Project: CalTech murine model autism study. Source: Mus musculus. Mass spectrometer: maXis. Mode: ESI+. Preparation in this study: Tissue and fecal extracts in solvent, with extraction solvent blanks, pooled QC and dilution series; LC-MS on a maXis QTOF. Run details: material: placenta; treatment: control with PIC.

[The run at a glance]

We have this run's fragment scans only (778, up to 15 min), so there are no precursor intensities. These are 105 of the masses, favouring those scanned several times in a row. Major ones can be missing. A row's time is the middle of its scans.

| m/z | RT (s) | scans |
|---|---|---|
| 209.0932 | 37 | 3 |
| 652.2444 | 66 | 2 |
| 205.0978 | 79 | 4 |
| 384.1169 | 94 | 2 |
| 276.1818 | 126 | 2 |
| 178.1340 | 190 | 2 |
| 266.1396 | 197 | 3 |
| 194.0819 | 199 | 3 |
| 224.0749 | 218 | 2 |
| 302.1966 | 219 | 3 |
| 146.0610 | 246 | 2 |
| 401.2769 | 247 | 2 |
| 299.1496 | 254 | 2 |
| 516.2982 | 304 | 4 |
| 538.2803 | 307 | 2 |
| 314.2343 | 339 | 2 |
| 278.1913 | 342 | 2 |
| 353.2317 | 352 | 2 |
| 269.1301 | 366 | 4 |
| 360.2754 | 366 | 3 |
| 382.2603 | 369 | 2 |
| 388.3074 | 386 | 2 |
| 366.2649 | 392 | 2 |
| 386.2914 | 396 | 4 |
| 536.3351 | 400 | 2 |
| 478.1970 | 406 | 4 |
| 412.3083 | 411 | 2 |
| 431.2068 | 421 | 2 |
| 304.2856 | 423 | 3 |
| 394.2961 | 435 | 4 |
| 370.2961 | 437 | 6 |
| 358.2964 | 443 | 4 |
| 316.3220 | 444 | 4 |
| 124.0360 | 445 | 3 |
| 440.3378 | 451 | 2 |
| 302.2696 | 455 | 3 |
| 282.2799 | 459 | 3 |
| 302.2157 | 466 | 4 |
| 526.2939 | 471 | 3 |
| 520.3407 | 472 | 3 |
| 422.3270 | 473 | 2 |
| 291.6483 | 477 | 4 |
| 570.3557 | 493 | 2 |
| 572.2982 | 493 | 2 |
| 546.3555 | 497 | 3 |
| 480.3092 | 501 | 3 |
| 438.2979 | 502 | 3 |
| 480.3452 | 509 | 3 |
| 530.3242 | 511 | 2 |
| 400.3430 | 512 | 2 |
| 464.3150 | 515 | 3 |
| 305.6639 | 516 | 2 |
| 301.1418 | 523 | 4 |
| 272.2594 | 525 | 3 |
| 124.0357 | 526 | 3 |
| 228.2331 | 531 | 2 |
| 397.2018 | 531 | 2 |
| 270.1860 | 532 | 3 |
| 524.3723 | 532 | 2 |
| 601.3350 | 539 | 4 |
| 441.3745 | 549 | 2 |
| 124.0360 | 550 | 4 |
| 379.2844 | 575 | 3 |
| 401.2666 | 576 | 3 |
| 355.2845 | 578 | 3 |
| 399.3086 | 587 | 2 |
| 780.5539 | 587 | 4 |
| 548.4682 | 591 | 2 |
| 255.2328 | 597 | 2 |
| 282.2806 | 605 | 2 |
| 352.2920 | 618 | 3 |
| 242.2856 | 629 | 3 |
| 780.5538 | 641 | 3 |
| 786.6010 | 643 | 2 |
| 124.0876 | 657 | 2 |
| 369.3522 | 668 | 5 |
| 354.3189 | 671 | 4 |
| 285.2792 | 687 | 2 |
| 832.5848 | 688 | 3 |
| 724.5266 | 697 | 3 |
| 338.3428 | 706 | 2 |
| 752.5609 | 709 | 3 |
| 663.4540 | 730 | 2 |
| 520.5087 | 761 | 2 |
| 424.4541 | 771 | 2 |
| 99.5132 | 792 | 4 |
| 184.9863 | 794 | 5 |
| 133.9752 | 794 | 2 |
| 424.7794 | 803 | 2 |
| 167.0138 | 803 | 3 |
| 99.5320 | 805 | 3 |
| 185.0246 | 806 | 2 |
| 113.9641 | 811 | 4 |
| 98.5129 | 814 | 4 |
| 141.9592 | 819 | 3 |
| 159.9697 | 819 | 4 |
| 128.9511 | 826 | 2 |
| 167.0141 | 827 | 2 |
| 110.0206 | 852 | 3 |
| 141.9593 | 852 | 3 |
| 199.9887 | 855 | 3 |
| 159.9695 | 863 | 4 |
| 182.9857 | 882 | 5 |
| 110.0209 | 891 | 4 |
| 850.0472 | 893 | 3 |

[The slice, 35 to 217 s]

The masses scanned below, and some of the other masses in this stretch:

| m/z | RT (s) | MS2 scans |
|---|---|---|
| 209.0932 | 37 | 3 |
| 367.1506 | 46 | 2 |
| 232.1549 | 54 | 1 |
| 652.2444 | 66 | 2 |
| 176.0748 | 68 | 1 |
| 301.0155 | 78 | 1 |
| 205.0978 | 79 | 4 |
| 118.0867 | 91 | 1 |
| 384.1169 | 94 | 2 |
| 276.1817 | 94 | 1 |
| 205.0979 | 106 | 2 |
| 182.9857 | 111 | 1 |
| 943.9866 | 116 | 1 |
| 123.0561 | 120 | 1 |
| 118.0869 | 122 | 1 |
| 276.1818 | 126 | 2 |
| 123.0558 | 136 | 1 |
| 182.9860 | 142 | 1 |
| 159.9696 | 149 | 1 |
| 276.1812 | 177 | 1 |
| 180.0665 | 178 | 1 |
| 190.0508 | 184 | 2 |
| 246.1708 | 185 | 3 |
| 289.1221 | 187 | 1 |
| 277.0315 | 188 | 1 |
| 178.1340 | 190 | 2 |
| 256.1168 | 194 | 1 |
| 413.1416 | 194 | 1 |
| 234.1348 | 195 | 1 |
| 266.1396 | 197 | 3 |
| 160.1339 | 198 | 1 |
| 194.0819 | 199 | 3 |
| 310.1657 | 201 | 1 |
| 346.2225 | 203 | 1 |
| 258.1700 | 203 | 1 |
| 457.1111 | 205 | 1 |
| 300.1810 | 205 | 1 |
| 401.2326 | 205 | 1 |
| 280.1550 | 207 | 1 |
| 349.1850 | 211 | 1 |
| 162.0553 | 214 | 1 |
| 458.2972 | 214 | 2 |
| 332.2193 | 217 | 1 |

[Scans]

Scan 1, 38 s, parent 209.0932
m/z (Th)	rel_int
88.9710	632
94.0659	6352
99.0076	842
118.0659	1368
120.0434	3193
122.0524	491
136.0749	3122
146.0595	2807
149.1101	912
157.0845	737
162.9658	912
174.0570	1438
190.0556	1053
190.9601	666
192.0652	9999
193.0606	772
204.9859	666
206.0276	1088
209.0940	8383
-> Best structure, with high confidence: Kynurenine, Nc1ccccc1C(=O)CC(N)C(=O)O (C10H12N2O3, [M+H]+). Likely class: Organooxygen compounds. A better scan would help confirm this.
Ranked candidates for C10H12N2O3 [M+H]+: Kynurenine, Nc1ccccc1C(=O)CC(N)C(=O)O, p=93% | none of these, p=7%
Peak formulas, by exact mass: 209.0940 = precursor | 193.0606 = C9H9N2O3+ loss of CH4 | 192.0652 = C10H10NO3+ loss of NH3 | 118.0659 = C8H8N+ loss of C2H5NO3 | 99.0076 = C4H3O3+ | 94.0659 = C6H8N+

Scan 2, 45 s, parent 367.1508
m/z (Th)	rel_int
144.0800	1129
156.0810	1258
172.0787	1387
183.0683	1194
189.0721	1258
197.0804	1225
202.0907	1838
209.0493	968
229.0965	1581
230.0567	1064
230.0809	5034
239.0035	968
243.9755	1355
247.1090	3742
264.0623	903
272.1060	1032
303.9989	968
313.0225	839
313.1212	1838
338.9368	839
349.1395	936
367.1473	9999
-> Mass differences fit H2O to 349.1395, 3 H2O to 313.1212. Small ions: 156.0810 C11H10N+.

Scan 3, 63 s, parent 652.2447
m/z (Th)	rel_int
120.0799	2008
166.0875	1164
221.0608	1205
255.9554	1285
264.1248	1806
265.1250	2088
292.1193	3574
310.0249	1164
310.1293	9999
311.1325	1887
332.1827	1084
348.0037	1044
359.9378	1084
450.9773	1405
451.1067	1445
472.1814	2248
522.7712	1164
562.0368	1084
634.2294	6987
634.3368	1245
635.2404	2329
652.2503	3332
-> Best ion formula, uncertain: C27H42NO17+.
Peak formulas, by exact mass: 652.2503 = precursor | 472.1814 = C21H30NO11+ | 310.1293 = C15H20NO6+ | 292.1193 = C15H18NO5+ | 265.1250 = C18H17O2+ | 264.1248 = C14H18NO4+ | 221.0608 = C15H9O2+ | 166.0875 = C9H12NO2+

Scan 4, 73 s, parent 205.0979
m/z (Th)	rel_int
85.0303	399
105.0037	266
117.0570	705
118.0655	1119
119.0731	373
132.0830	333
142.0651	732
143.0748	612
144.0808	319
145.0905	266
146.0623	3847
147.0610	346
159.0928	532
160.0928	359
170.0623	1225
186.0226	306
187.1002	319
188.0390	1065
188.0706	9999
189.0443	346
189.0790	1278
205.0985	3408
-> C11H13N2O2+; most likely C11H12N2O2 as [M+H]+. No structure assigned. A better scan would help confirm this.
Ranked candidates for C11H12N2O2 [M+H]+: 2-(1H-indol-3-ylmethylamino)acetic acid, O=C(O)CNCc1c[nH]c2ccccc12, p=13% | Tryptophan, NC(Cc1c[nH]c2ccccc12)C(=O)O, p=7% | none of these, p=80%
Peak formulas, by exact mass: 205.0985 = precursor | 189.0790 = C11H11NO2+• | 188.0706 = C11H10NO2+ loss of NH3 | 159.0928 = C10H11N2+ loss of CH2O2 | 142.0651 = C10H8N+ loss of CH5NO2 | 118.0655 = C8H8N+ loss of C3H5NO2

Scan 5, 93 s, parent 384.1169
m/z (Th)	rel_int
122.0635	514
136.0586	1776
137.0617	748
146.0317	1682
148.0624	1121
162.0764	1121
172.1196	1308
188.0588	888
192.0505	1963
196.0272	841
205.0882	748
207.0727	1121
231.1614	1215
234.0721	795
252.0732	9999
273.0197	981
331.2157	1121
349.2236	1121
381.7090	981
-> [M+H]+ of C14H17N5O8, probably S-N6-succinyladenosine, O=C(O)CC(Nc1ncnc2c1ncn2C1OC(CO)C(O)C1O)C(=O)O.
Ranked candidates for C14H17N5O8 [M+H]+: S-N6-succinyladenosine, O=C(O)CC(Nc1ncnc2c1ncn2C1OC(CO)C(O)C1O)C(=O)O, p=71% | none of these, p=29%
Peak formulas, by exact mass: 252.0732 = C9H10N5O4+ | 234.0721 = C7H12N3O6+ | 207.0727 = C5H11N4O5+ | 192.0505 = C6H10NO6+ | 172.1196 = C6H14N5O+ | 162.0764 = C6H12NO4+ | 148.0624 = C6H6N5+

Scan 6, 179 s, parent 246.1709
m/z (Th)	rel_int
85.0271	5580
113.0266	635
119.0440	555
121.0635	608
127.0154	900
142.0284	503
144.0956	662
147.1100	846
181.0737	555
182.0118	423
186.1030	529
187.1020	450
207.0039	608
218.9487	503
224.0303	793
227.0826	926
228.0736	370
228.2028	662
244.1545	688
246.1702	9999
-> Best ion formula, uncertain: C12H24NO4+. A better scan would help confirm this.

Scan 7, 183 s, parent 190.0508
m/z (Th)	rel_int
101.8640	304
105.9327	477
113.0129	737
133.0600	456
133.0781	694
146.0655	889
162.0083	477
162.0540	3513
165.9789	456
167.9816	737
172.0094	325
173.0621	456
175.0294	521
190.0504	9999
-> Best ion formula, uncertain: C10H8NO3+. A better scan would help confirm this.

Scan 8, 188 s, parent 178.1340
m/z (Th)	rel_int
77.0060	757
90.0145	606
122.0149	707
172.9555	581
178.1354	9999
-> Best ion formula, uncertain: C10H16N3+.

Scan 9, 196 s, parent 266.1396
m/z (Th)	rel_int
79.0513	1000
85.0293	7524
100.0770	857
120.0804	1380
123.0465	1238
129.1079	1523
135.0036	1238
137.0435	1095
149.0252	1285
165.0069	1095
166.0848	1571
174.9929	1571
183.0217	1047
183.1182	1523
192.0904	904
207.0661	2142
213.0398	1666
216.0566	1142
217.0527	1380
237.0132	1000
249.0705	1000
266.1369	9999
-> Mass differences fit C3H9N to 207.0661. Small ions: 100.0770 C5H10NO+, 85.0293 C4H5O2+. Candidate ion formulas, none certain: C14H20NO4+, score 0.33.

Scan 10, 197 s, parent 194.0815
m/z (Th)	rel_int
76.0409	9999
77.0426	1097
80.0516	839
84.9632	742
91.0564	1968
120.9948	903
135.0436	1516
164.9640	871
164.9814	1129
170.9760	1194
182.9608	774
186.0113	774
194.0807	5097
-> The ion is C10H12NO3+. A better scan would help confirm this. Much of the strong signal is not assigned to this ion.

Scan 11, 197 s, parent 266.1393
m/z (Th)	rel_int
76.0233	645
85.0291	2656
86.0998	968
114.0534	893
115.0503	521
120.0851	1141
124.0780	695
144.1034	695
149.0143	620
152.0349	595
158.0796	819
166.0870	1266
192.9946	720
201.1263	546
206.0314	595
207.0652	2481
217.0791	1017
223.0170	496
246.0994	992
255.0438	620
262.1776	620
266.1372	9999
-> Mass differences fit C3H9N to 207.0652. Small ions: 144.1034 C7H14NO2+, 115.0503 C4H7N2O2+, 85.0291 C4H5O2+. Candidate ion formulas, none certain: C14H20NO4+, score 0.25.

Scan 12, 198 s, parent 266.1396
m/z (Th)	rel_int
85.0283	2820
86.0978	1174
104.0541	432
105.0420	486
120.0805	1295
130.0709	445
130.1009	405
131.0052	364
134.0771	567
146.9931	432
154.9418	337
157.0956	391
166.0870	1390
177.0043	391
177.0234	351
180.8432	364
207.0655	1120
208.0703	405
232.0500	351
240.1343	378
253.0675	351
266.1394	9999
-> Best ion formula, uncertain: C14H20NO4+.

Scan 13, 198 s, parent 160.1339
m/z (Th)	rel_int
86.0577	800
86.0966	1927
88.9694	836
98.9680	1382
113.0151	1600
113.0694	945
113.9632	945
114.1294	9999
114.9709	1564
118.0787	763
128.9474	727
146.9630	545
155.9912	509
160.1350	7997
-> The ion is C8H18NO2+.

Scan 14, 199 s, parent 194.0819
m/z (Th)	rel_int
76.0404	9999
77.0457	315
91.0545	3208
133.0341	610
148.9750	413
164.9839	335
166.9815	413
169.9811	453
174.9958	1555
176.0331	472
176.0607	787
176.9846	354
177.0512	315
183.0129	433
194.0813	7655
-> Tentatively Phenylacetylglycine, O=C(O)CNC(=O)Cc1ccccc1 (C10H11NO3, [M+H]+).
Ranked candidates for C10H11NO3 [M+H]+: Phenylacetylglycine, O=C(O)CNC(=O)Cc1ccccc1, p=67% | none of these, p=33%
Peak formulas, by exact mass: 194.0813 = precursor | 91.0545 = C7H7+ | 76.0404 = C2H6NO2+

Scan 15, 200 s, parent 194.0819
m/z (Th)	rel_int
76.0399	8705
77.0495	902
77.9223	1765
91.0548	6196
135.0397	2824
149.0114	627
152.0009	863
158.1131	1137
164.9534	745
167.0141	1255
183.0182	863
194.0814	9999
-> Tentatively Phenylacetylglycine, O=C(O)CNC(=O)Cc1ccccc1 (C10H11NO3, [M+H]+). A better scan would help confirm this.
Ranked candidates for C10H11NO3 [M+H]+: Phenylacetylglycine, O=C(O)CNC(=O)Cc1ccccc1, p=62% | none of these, p=38%
Peak formulas, by exact mass: 194.0814 = precursor | 91.0548 = C7H7+ | 76.0399 = C2H6NO2+

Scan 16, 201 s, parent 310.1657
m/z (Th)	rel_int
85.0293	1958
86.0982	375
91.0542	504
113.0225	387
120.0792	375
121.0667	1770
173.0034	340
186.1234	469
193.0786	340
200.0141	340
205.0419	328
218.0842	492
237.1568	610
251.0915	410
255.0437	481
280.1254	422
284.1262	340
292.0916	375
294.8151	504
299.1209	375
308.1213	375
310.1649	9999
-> Best ion formula, uncertain: C16H24NO5+.

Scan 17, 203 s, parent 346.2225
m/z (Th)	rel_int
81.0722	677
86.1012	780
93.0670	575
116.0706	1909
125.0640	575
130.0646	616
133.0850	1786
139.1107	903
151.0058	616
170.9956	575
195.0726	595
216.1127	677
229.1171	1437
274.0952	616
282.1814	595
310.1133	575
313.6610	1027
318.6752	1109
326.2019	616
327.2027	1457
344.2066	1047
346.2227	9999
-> Small ions: 116.0706 C5H10NO2+.

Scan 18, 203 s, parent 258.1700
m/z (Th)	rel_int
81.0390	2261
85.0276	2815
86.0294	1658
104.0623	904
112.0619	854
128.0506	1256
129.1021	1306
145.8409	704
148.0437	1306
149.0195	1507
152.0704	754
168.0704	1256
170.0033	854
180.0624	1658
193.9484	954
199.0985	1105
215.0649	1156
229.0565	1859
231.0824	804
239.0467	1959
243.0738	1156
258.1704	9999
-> Best ion formula, uncertain: C13H24NO4+. A better scan would help confirm this. Much of the strong signal is not assigned to this ion.

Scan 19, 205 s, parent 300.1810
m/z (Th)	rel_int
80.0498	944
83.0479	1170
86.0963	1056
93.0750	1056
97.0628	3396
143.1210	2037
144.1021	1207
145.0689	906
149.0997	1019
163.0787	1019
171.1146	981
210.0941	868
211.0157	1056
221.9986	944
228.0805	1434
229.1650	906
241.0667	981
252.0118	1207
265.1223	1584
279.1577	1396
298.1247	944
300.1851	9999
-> Small ions: 86.0963 C5H12N+, 80.0498 C5H6N+.

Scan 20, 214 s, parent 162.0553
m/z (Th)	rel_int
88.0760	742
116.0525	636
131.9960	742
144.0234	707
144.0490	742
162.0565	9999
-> Best ion formula, uncertain: C9H8NO2+.

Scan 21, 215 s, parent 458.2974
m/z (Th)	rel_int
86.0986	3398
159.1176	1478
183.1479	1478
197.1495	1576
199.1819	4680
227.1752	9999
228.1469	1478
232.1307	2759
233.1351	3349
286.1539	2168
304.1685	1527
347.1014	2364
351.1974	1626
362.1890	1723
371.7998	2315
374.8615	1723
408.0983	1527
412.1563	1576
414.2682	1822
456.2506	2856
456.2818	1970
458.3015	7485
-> The ion is C21H40N5O6+. A better scan would help confirm this.

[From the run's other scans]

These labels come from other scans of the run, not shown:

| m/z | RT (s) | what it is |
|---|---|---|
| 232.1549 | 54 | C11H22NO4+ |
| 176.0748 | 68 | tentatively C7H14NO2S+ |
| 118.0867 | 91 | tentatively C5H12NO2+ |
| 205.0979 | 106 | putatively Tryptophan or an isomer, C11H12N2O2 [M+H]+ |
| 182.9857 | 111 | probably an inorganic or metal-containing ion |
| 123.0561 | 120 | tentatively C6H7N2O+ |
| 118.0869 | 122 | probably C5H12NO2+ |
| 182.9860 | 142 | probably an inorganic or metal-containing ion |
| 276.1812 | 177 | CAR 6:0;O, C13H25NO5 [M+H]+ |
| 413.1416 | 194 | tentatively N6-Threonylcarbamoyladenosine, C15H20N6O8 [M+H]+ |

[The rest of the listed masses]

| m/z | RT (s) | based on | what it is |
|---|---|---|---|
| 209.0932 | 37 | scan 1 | likely Kynurenine, C10H12N2O3 [M+H]+ |
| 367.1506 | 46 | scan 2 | unknown |
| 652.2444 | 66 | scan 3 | tentatively C27H42NO17+ |
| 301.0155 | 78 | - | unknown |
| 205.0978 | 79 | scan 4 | probably C11H12N2O2 [M+H]+ |
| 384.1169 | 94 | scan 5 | likely S-N6-succinyladenosine, C14H17N5O8 [M+H]+ |
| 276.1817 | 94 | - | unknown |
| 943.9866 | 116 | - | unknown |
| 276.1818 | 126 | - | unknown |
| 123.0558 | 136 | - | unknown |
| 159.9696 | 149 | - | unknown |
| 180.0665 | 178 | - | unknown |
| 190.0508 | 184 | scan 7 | tentatively C10H8NO3+ |
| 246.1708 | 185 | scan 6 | tentatively C12H24NO4+ |
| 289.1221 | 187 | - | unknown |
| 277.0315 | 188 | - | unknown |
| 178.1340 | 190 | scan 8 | tentatively C10H16N3+ |
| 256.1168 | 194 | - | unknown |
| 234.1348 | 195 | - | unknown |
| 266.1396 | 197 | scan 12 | tentatively C14H20NO4+ |
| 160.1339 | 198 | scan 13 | probably C8H18NO2+ |
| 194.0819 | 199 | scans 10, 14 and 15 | tentatively Phenylacetylglycine, C10H11NO3 [M+H]+ |
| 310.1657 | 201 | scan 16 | tentatively C16H24NO5+ |
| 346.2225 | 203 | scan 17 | unknown |
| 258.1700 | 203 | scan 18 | tentatively C13H24NO4+ (the spectrum may be mixed) |
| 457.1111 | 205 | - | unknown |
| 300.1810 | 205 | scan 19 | unknown |
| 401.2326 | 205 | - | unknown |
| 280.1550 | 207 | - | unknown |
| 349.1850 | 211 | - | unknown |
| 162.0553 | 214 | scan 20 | tentatively C9H8NO2+ |
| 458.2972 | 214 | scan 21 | probably C21H40N5O6+ |
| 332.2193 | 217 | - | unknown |